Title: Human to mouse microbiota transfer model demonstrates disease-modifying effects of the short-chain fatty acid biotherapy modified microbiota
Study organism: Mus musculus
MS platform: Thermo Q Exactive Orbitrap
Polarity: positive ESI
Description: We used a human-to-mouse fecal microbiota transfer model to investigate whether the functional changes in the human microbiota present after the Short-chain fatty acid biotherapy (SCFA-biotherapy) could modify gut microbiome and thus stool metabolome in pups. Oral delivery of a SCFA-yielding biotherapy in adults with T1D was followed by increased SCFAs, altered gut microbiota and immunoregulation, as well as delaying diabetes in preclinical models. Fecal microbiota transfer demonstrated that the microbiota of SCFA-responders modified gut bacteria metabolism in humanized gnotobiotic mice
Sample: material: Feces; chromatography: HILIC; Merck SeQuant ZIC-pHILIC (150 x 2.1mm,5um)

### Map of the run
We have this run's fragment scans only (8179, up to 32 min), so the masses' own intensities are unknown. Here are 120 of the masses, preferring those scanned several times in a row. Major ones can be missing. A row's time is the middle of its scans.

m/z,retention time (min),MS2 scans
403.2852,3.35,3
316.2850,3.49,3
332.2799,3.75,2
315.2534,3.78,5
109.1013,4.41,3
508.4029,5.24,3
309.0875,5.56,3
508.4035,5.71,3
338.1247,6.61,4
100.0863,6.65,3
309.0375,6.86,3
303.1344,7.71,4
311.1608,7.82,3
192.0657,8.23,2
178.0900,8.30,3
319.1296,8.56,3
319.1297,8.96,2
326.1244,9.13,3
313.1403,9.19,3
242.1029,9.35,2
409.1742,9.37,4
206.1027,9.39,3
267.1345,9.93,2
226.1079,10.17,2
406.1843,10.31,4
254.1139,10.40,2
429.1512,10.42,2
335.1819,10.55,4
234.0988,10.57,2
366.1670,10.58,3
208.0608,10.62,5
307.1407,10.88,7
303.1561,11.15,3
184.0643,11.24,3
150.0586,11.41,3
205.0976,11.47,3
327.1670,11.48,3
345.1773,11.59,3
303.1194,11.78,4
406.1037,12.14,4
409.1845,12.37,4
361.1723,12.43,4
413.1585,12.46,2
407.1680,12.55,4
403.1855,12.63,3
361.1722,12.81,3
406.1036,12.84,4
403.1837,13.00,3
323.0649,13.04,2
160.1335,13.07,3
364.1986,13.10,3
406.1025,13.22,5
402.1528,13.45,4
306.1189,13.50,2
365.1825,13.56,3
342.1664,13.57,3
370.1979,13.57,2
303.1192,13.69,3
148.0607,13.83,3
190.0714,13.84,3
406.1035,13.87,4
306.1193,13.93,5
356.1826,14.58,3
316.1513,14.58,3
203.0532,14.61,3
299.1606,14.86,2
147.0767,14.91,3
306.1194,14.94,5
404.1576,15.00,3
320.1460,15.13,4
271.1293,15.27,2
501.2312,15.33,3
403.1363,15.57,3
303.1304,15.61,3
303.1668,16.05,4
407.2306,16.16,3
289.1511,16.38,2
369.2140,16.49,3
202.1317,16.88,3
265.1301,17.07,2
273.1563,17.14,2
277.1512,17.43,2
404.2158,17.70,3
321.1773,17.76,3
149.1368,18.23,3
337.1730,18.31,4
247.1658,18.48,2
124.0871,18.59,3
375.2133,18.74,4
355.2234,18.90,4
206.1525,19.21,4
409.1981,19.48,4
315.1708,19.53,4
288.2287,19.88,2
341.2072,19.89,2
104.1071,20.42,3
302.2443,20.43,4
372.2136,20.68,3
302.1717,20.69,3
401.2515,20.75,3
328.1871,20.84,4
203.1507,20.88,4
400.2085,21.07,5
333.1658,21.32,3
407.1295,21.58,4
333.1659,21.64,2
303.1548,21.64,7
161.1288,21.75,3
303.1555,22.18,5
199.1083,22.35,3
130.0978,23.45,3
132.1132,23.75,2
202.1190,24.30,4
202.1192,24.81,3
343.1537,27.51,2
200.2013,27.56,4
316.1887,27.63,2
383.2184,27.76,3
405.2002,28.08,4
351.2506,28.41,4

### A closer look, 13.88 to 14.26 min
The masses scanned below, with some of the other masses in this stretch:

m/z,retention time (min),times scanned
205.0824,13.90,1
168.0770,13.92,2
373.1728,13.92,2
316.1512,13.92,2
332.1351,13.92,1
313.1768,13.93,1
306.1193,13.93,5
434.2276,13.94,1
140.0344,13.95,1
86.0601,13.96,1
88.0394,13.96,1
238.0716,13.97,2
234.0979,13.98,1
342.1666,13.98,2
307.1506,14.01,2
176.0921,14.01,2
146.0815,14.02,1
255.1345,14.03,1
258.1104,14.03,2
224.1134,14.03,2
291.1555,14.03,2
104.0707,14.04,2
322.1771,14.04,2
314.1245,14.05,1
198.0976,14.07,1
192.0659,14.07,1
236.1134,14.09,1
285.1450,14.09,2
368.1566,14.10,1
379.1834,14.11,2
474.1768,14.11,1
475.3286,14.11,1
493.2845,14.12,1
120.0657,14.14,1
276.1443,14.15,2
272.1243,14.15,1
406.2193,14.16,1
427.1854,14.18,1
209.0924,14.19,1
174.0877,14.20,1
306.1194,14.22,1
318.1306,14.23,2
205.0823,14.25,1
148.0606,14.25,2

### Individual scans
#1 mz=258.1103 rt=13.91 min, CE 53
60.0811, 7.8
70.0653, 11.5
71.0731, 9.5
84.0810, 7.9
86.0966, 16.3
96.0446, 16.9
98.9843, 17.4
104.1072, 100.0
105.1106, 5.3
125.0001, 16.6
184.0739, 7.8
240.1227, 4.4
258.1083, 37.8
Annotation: Tentative: Glycero-3-phosphocholine (C8H20NO6P, [M+H]+), C[N+](C)(C)CCOP(=O)([O-])OCC(O)CO, or a close isomer. Class: Lipids and lipid-like molecules / Glycerophospholipids.

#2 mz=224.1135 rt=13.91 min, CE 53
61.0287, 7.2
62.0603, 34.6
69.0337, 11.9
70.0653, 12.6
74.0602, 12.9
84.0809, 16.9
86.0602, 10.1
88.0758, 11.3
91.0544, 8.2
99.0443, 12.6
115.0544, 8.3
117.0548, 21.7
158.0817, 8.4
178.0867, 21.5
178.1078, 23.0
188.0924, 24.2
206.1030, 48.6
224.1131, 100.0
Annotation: Peaks explained: 206.1030 C8H16NO5+, 188.0924 C8H14NO4+, 178.1078 C7H16NO4+, 117.0548 C5H9O3+, 84.0809 C5H10N+, 62.0603 C2H8NO+. Likely formula C8H17NO6 ([M+H]+, ion C8H18NO6+). Class: Carboxylic acids and derivatives.
Ranked candidates for C8H17NO6 [M+H]+:
CC(NCC(O)C(O)C(O)CO)C(=O)O: 0.21
O=C(O)C(CC(O)C(O)CO)NCCO (in silico): 0.04
CC(O)C(OC(CO)OCCN)C(=O)O: 0.04
not listed: 0.71

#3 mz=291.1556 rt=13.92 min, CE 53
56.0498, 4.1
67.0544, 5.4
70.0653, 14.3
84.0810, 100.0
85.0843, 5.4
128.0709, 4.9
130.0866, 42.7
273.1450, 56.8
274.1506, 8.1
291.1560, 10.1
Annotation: Fragments: 273.1450 C12H21N2O5+, 84.0810 C5H10N+. Ion formula C12H23N2O6+; adduct and structure open. Class: Carboxylic acids and derivatives.

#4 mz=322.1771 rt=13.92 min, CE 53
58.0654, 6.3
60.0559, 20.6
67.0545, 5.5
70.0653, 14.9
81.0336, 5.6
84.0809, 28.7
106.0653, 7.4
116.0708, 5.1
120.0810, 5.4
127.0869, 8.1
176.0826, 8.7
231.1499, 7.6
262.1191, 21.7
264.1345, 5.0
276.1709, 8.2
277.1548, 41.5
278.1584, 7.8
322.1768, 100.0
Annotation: Mass differences fit CH3NO to 277.1548, CH2O2 to 276.1709. Tentative composition C16H24N3O4+. The call may need more than this one scan.

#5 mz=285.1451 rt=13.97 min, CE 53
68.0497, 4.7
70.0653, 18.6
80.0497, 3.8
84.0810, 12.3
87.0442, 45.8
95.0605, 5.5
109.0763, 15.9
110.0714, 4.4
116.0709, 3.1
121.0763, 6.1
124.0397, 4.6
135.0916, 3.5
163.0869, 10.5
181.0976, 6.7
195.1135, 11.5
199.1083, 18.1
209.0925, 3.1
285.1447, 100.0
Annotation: Assigned product ions: 87.0442 C4H7O2+, 70.0653 C4H8N+. Tentative composition C13H21N2O5+.

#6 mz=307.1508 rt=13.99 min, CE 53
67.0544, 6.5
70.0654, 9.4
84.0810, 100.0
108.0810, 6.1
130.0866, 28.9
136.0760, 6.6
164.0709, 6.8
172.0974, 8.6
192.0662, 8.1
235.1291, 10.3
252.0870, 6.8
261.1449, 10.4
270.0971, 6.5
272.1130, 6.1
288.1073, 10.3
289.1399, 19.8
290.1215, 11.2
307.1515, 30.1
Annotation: Fragments: 289.1399 C12H21N2O6+, 261.1449 C11H21N2O5+, 235.1291 C9H19N2O5+, 130.0866 C6H12NO2+, 84.0810 C5H10N+, 70.0654 C4H8N+. Likely formula C12H22N2O7 ([M+H]+, ion C12H23N2O7+).

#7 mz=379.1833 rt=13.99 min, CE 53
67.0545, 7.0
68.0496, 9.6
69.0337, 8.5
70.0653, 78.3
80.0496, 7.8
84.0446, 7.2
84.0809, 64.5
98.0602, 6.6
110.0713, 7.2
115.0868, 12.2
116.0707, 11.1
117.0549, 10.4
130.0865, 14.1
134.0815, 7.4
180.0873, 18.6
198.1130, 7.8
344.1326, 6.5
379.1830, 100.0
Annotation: Tentative formulas, best first: C14H27N4O8+, score 0.66. Top candidate: [M+H]+ of C14H26N4O8. Assuming C14H27N4O8+: peaks explained: 180.0873 C6H14NO5+, 84.0809 C5H10N+, 70.0653 C4H8N+. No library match.

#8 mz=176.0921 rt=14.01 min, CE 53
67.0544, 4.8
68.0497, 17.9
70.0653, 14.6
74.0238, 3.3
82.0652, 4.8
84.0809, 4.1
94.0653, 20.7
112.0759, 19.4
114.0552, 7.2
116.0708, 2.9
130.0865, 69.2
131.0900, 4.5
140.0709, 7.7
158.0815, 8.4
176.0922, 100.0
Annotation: Likely formula C7H13NO4 ([M+H]+, ion C7H14NO4+). Class: Carboxylic acids and derivatives.
Ranked candidates for C7H13NO4 [M+H]+:
4-hydroxy-6-(hydroxymethyl)piperidine-2-carboxylic acid, O=C(O)C1CC(O)CC(CO)N1: 0.06
O=C(O)C1CCC(C(O)CO)N1 (in silico): 0.05
O=C(O)C1CC(O)C(CCO)N1 (in silico): 0.04
not listed: 0.85

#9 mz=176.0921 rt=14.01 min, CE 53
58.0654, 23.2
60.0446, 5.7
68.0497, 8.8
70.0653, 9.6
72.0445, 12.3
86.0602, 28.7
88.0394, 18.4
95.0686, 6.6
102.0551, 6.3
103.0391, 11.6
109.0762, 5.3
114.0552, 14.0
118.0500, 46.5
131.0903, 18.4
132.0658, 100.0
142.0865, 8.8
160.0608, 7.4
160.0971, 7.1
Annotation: Likely formula C7H13NO4 ([M+H]+, ion C7H14NO4+).

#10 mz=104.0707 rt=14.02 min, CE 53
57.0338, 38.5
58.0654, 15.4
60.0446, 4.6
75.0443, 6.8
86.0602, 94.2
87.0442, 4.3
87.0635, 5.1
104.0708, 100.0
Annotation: Mass differences fit H2O to 86.0602, CH2O2 to 58.0654. [M+H]+ of C4H9NO2, probably 3-aminoisobutanoic acid, CC(CN)C(=O)O.
Ranked candidates for C4H9NO2 [M+H]+:
3-aminoisobutanoic acid, CC(CN)C(=O)O: 0.79
not listed: 0.21

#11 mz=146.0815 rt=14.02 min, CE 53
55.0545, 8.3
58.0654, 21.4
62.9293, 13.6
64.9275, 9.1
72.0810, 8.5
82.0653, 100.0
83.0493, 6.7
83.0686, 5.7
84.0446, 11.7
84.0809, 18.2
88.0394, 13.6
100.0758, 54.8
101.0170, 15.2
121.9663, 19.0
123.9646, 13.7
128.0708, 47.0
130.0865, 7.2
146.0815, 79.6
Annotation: Likely formula C6H11NO3 ([M+H]+, ion C6H12NO3+).
Ranked candidates for C6H11NO3 [M+H]+:
2-amino-5-hydroxyhex-5-enoic acid, C=C(O)CCC(N)C(=O)O: 0.15
O=C(O)C1CCC(O)CN1: 0.06
O=C(O)C1CC(O)CCN1: 0.04
not listed: 0.75

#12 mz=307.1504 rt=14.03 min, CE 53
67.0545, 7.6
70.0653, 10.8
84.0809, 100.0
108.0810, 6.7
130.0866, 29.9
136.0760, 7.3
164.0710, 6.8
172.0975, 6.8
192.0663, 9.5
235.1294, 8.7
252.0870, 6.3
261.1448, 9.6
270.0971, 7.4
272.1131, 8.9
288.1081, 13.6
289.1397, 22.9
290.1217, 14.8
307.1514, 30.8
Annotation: Likely formula C12H22N2O7 ([M+H]+, ion C12H23N2O7+).

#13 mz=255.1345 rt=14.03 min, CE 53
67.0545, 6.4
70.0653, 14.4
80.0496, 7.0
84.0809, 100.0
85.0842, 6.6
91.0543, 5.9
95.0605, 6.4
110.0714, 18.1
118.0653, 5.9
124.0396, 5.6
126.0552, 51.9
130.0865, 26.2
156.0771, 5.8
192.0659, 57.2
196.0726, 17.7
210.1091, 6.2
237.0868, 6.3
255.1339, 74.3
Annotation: Tentative composition C12H19N2O4+. Class: Carboxylic acids and derivatives.
Ranked candidates for C12H18N2O4 [M+H]+:
Pyridosine, Cc1cc(=O)c(O)cn1CCCCC(N)C(=O)O: 0.20
Furosine, NC(CCCCNCC(=O)c1ccco1)C(=O)O: 0.05
Cc1c(O)c(=O)ccn1CCCCC(N)C(=O)O: 0.03
not listed: 0.72

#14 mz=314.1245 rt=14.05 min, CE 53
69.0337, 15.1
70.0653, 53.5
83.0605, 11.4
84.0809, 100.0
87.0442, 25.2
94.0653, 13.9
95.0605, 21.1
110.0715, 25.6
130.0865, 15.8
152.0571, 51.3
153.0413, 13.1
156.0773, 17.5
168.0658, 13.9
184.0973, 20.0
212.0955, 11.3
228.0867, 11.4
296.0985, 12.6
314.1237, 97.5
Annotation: Tentative composition C14H20NO7+. The call may need more than this one scan. The spectrum may be mixed.
Ranked candidates for C14H19NO7 [M+H]+:
Tyramine glucuronide, NCCc1ccc(OC2OC(C(=O)O)C(O)C(O)C2O)cc1: 0.18
not listed: 0.82

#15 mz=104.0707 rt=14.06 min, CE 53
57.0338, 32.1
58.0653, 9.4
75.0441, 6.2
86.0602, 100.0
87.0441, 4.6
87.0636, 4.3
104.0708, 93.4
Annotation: Mass differences fit H2O to 86.0602. [M+H]+ of C4H9NO2, probably 3-aminoisobutanoic acid, CC(CN)C(=O)O.
Ranked candidates for C4H9NO2 [M+H]+:
3-aminoisobutanoic acid, CC(CN)C(=O)O: 0.79
not listed: 0.21

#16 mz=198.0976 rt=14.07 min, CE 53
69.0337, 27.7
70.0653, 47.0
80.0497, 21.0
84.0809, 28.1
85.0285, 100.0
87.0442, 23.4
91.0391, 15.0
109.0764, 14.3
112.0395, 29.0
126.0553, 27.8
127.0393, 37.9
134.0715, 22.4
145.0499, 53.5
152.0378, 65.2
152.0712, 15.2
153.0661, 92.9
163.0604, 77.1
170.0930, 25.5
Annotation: Mass differences fit H2O + NH3 to 163.0604. Tentative composition C6H16NO6+.

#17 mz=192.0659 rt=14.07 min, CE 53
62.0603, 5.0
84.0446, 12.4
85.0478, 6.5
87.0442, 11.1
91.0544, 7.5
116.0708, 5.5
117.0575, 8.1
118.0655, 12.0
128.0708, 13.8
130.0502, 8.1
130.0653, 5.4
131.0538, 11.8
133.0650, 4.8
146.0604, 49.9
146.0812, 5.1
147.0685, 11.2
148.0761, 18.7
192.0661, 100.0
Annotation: Mass differences fit CO2 to 148.0761, CH2O2 to 146.0604. Likely formula C10H9NO3 ([M+H]+, ion C10H10NO3+). The spectrum may be mixed.
Ranked candidates for C10H9NO3 [M+H]+:
5-hydroxyindole-3-acetic acid, O=C(O)Cc1c[nH]c2ccc(O)cc12: 0.22
1-hydroxy-4H-quinolizine-3-carboxylic acid, O=C(O)C1=CC(O)=C2C=CC=CN2C1: 0.03
not listed: 0.75

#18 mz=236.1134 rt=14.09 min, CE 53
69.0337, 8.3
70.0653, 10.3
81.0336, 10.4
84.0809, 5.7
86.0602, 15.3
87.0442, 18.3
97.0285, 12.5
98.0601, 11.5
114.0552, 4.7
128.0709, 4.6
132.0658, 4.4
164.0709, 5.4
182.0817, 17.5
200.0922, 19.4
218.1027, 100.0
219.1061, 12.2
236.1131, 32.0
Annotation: Likely formula C9H17NO6 ([M+H]+, ion C9H18NO6+). Class: Carboxylic acids and derivatives.

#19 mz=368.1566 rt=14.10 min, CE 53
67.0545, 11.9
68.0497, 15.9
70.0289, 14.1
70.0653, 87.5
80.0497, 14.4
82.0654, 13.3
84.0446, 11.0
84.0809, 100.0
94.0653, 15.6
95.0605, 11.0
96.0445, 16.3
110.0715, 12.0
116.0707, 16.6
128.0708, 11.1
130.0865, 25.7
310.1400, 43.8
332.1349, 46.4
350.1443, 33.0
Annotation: Mass differences fit 2 H2O to 332.1349. Fragments with one fitting formula: 130.0865 C6H12NO2+, 116.0707 C5H10NO2+, 96.0445 C5H6NO+, 84.0809 C5H10N+, 70.0653 C4H8N+. Possible markers: 84.0809 (lysine or pipecolate immonium), 70.0653 (proline immonium). Tentative formulas, best first: C14H26NO10+, score 0.81; C15H22N5O6+, score 0.12. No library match.

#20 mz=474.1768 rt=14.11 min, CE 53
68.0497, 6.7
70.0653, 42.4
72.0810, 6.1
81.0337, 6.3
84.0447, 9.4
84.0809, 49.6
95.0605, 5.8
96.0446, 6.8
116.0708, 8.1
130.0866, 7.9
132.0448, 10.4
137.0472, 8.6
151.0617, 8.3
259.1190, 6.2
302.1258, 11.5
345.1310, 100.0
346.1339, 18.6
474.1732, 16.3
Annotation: Fragments with one fitting formula: 151.0617 C6H7N4O+, 116.0708 C5H10NO2+, 84.0809 C5H10N+, 84.0447 C4H6NO+, 70.0653 C4H8N+. Possible markers: 84.0809 (lysine or pipecolate immonium), 70.0653 (proline immonium). Formula: undetermined. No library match.

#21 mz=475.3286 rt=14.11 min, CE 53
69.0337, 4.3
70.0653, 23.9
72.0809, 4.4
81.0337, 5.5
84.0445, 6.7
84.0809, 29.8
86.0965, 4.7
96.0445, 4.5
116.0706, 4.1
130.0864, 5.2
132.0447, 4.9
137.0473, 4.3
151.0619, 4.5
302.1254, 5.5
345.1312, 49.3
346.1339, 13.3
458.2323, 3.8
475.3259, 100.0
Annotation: Fragments with one fitting formula: 130.0864 C6H12NO2+, 84.0809 C5H10N+, 84.0445 C4H6NO+, 81.0337 C5H5O+, 70.0653 C4H8N+. Possible markers: 84.0809 (lysine or pipecolate immonium), 70.0653 (proline immonium). Formula: undetermined. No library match.

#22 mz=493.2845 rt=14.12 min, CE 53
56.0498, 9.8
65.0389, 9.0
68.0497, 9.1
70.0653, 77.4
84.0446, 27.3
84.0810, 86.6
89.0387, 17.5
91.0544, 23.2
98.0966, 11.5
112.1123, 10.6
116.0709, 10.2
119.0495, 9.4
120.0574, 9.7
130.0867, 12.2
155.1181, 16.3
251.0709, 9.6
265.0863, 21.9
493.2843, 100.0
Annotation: Fragments with one fitting formula: 91.0544 C7H7+, 89.0387 C7H5+, 84.0810 C5H10N+, 84.0446 C4H6NO+, 70.0653 C4H8N+. Possible markers: 91.0544 (benzyl or tropylium), 84.0810 (lysine or pipecolate immonium), 84.0446 (glutamate or glutamine fragment). Formula: undetermined. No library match.

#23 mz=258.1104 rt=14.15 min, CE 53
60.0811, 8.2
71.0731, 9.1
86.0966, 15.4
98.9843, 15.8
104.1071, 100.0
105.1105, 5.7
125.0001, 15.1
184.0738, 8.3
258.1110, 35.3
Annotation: Putatively Glycero-3-phosphocholine (C8H20NO6P, [M+H]+): C[N+](C)(C)CCOP(=O)([O-])OCC(O)CO. Belongs to Lipids and lipid-like molecules / Glycerophospholipids.

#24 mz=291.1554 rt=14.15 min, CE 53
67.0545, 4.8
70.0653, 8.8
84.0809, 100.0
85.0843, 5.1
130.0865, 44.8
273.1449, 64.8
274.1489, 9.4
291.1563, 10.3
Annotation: Peaks explained: 273.1449 C12H21N2O5+, 84.0809 C5H10N+. Ion formula C12H23N2O6+; adduct and structure open. Class: Carboxylic acids and derivatives.

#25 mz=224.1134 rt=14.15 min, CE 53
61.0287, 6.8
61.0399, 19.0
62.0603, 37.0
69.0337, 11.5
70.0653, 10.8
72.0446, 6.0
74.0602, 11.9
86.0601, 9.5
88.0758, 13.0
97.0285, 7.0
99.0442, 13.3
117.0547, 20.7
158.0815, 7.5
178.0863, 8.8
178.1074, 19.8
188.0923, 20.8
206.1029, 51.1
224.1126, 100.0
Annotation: Likely formula C8H17NO6 ([M+H]+, ion C8H18NO6+). Class: Carboxylic acids and derivatives.
Ranked candidates for C8H17NO6 [M+H]+:
CC(NCC(O)C(O)C(O)CO)C(=O)O: 0.21
O=C(O)C(CC(O)C(O)CO)NCCO (in silico): 0.04
CC(O)C(OC(CO)OCCN)C(=O)O: 0.04
not listed: 0.71

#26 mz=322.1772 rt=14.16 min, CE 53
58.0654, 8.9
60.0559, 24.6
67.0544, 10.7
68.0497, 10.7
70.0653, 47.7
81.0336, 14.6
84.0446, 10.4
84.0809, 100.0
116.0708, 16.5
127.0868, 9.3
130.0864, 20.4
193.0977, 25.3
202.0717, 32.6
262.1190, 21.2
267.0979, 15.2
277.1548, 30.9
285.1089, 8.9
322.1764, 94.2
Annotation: Mass differences fit CH3NO to 277.1548. Tentative composition C16H24N3O4+. The call may need more than this one scan. The spectrum may be mixed.

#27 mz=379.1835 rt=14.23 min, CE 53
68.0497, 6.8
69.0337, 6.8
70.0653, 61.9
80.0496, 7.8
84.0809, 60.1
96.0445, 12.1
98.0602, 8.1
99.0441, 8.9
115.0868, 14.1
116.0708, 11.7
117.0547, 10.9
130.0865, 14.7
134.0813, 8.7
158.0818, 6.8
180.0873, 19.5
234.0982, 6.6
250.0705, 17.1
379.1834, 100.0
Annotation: Fragments with one fitting formula: 130.0865 C6H12NO2+, 115.0868 C5H11N2O+, 96.0445 C5H6NO+, 84.0809 C5H10N+, 70.0653 C4H8N+. Possible markers: 84.0809 (lysine or pipecolate immonium), 70.0653 (proline immonium). Tentative formulas, best first: C14H27N4O8+, score 0.36. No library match.

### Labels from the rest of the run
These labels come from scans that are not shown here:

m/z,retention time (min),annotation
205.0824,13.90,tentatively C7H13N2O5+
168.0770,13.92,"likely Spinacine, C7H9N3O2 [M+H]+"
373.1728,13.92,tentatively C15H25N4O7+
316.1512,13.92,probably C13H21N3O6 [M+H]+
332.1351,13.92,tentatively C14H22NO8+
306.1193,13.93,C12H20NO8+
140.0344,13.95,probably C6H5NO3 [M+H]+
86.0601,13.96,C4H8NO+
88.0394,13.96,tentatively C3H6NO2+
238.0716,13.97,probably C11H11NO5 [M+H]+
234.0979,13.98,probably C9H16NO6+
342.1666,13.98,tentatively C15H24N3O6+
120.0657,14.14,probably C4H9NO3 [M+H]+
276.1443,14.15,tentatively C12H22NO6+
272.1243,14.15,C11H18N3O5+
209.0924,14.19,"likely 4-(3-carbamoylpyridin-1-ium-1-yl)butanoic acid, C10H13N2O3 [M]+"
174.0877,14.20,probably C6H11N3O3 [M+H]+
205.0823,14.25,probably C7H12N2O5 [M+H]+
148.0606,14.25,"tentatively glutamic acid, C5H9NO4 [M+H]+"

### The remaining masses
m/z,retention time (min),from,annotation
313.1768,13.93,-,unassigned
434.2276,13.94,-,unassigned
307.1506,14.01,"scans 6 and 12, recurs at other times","probably C12H22N2O7 [M+H]+ (perhaps background, or a peak's tail)"
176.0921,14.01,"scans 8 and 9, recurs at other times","probably C7H13NO4 [M+H]+ (perhaps background, or a peak's tail)"
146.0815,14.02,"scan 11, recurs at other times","probably C6H11NO3 [M+H]+ (perhaps background, or a peak's tail)"
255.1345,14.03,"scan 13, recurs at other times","tentatively C12H19N2O4+ (perhaps background, or a peak's tail)"
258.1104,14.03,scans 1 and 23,"putatively Glycero-3-phosphocholine, C8H20NO6P [M+H]+"
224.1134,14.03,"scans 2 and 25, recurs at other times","probably C8H17NO6 [M+H]+ (perhaps background, or a peak's tail)"
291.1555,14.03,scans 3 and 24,C12H23N2O6+
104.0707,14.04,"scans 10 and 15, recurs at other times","likely 3-aminoisobutanoic acid, C4H9NO2 [M+H]+ (perhaps background, or a peak's tail)"
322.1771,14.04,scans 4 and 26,tentatively C16H24N3O4+
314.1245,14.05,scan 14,tentatively C14H20NO7+ (the spectrum may be mixed)
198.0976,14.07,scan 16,tentatively C6H16NO6+
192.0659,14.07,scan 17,probably C10H9NO3 [M+H]+ (the spectrum may be mixed)
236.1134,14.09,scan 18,probably C9H17NO6 [M+H]+
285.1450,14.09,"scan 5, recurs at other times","tentatively C13H21N2O5+ (perhaps background, or a peak's tail)"
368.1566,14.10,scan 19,unassigned
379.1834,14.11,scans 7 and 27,unassigned
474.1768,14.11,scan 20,unassigned
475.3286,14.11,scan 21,unassigned
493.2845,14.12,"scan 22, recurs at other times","unassigned (perhaps background, or a peak's tail)"
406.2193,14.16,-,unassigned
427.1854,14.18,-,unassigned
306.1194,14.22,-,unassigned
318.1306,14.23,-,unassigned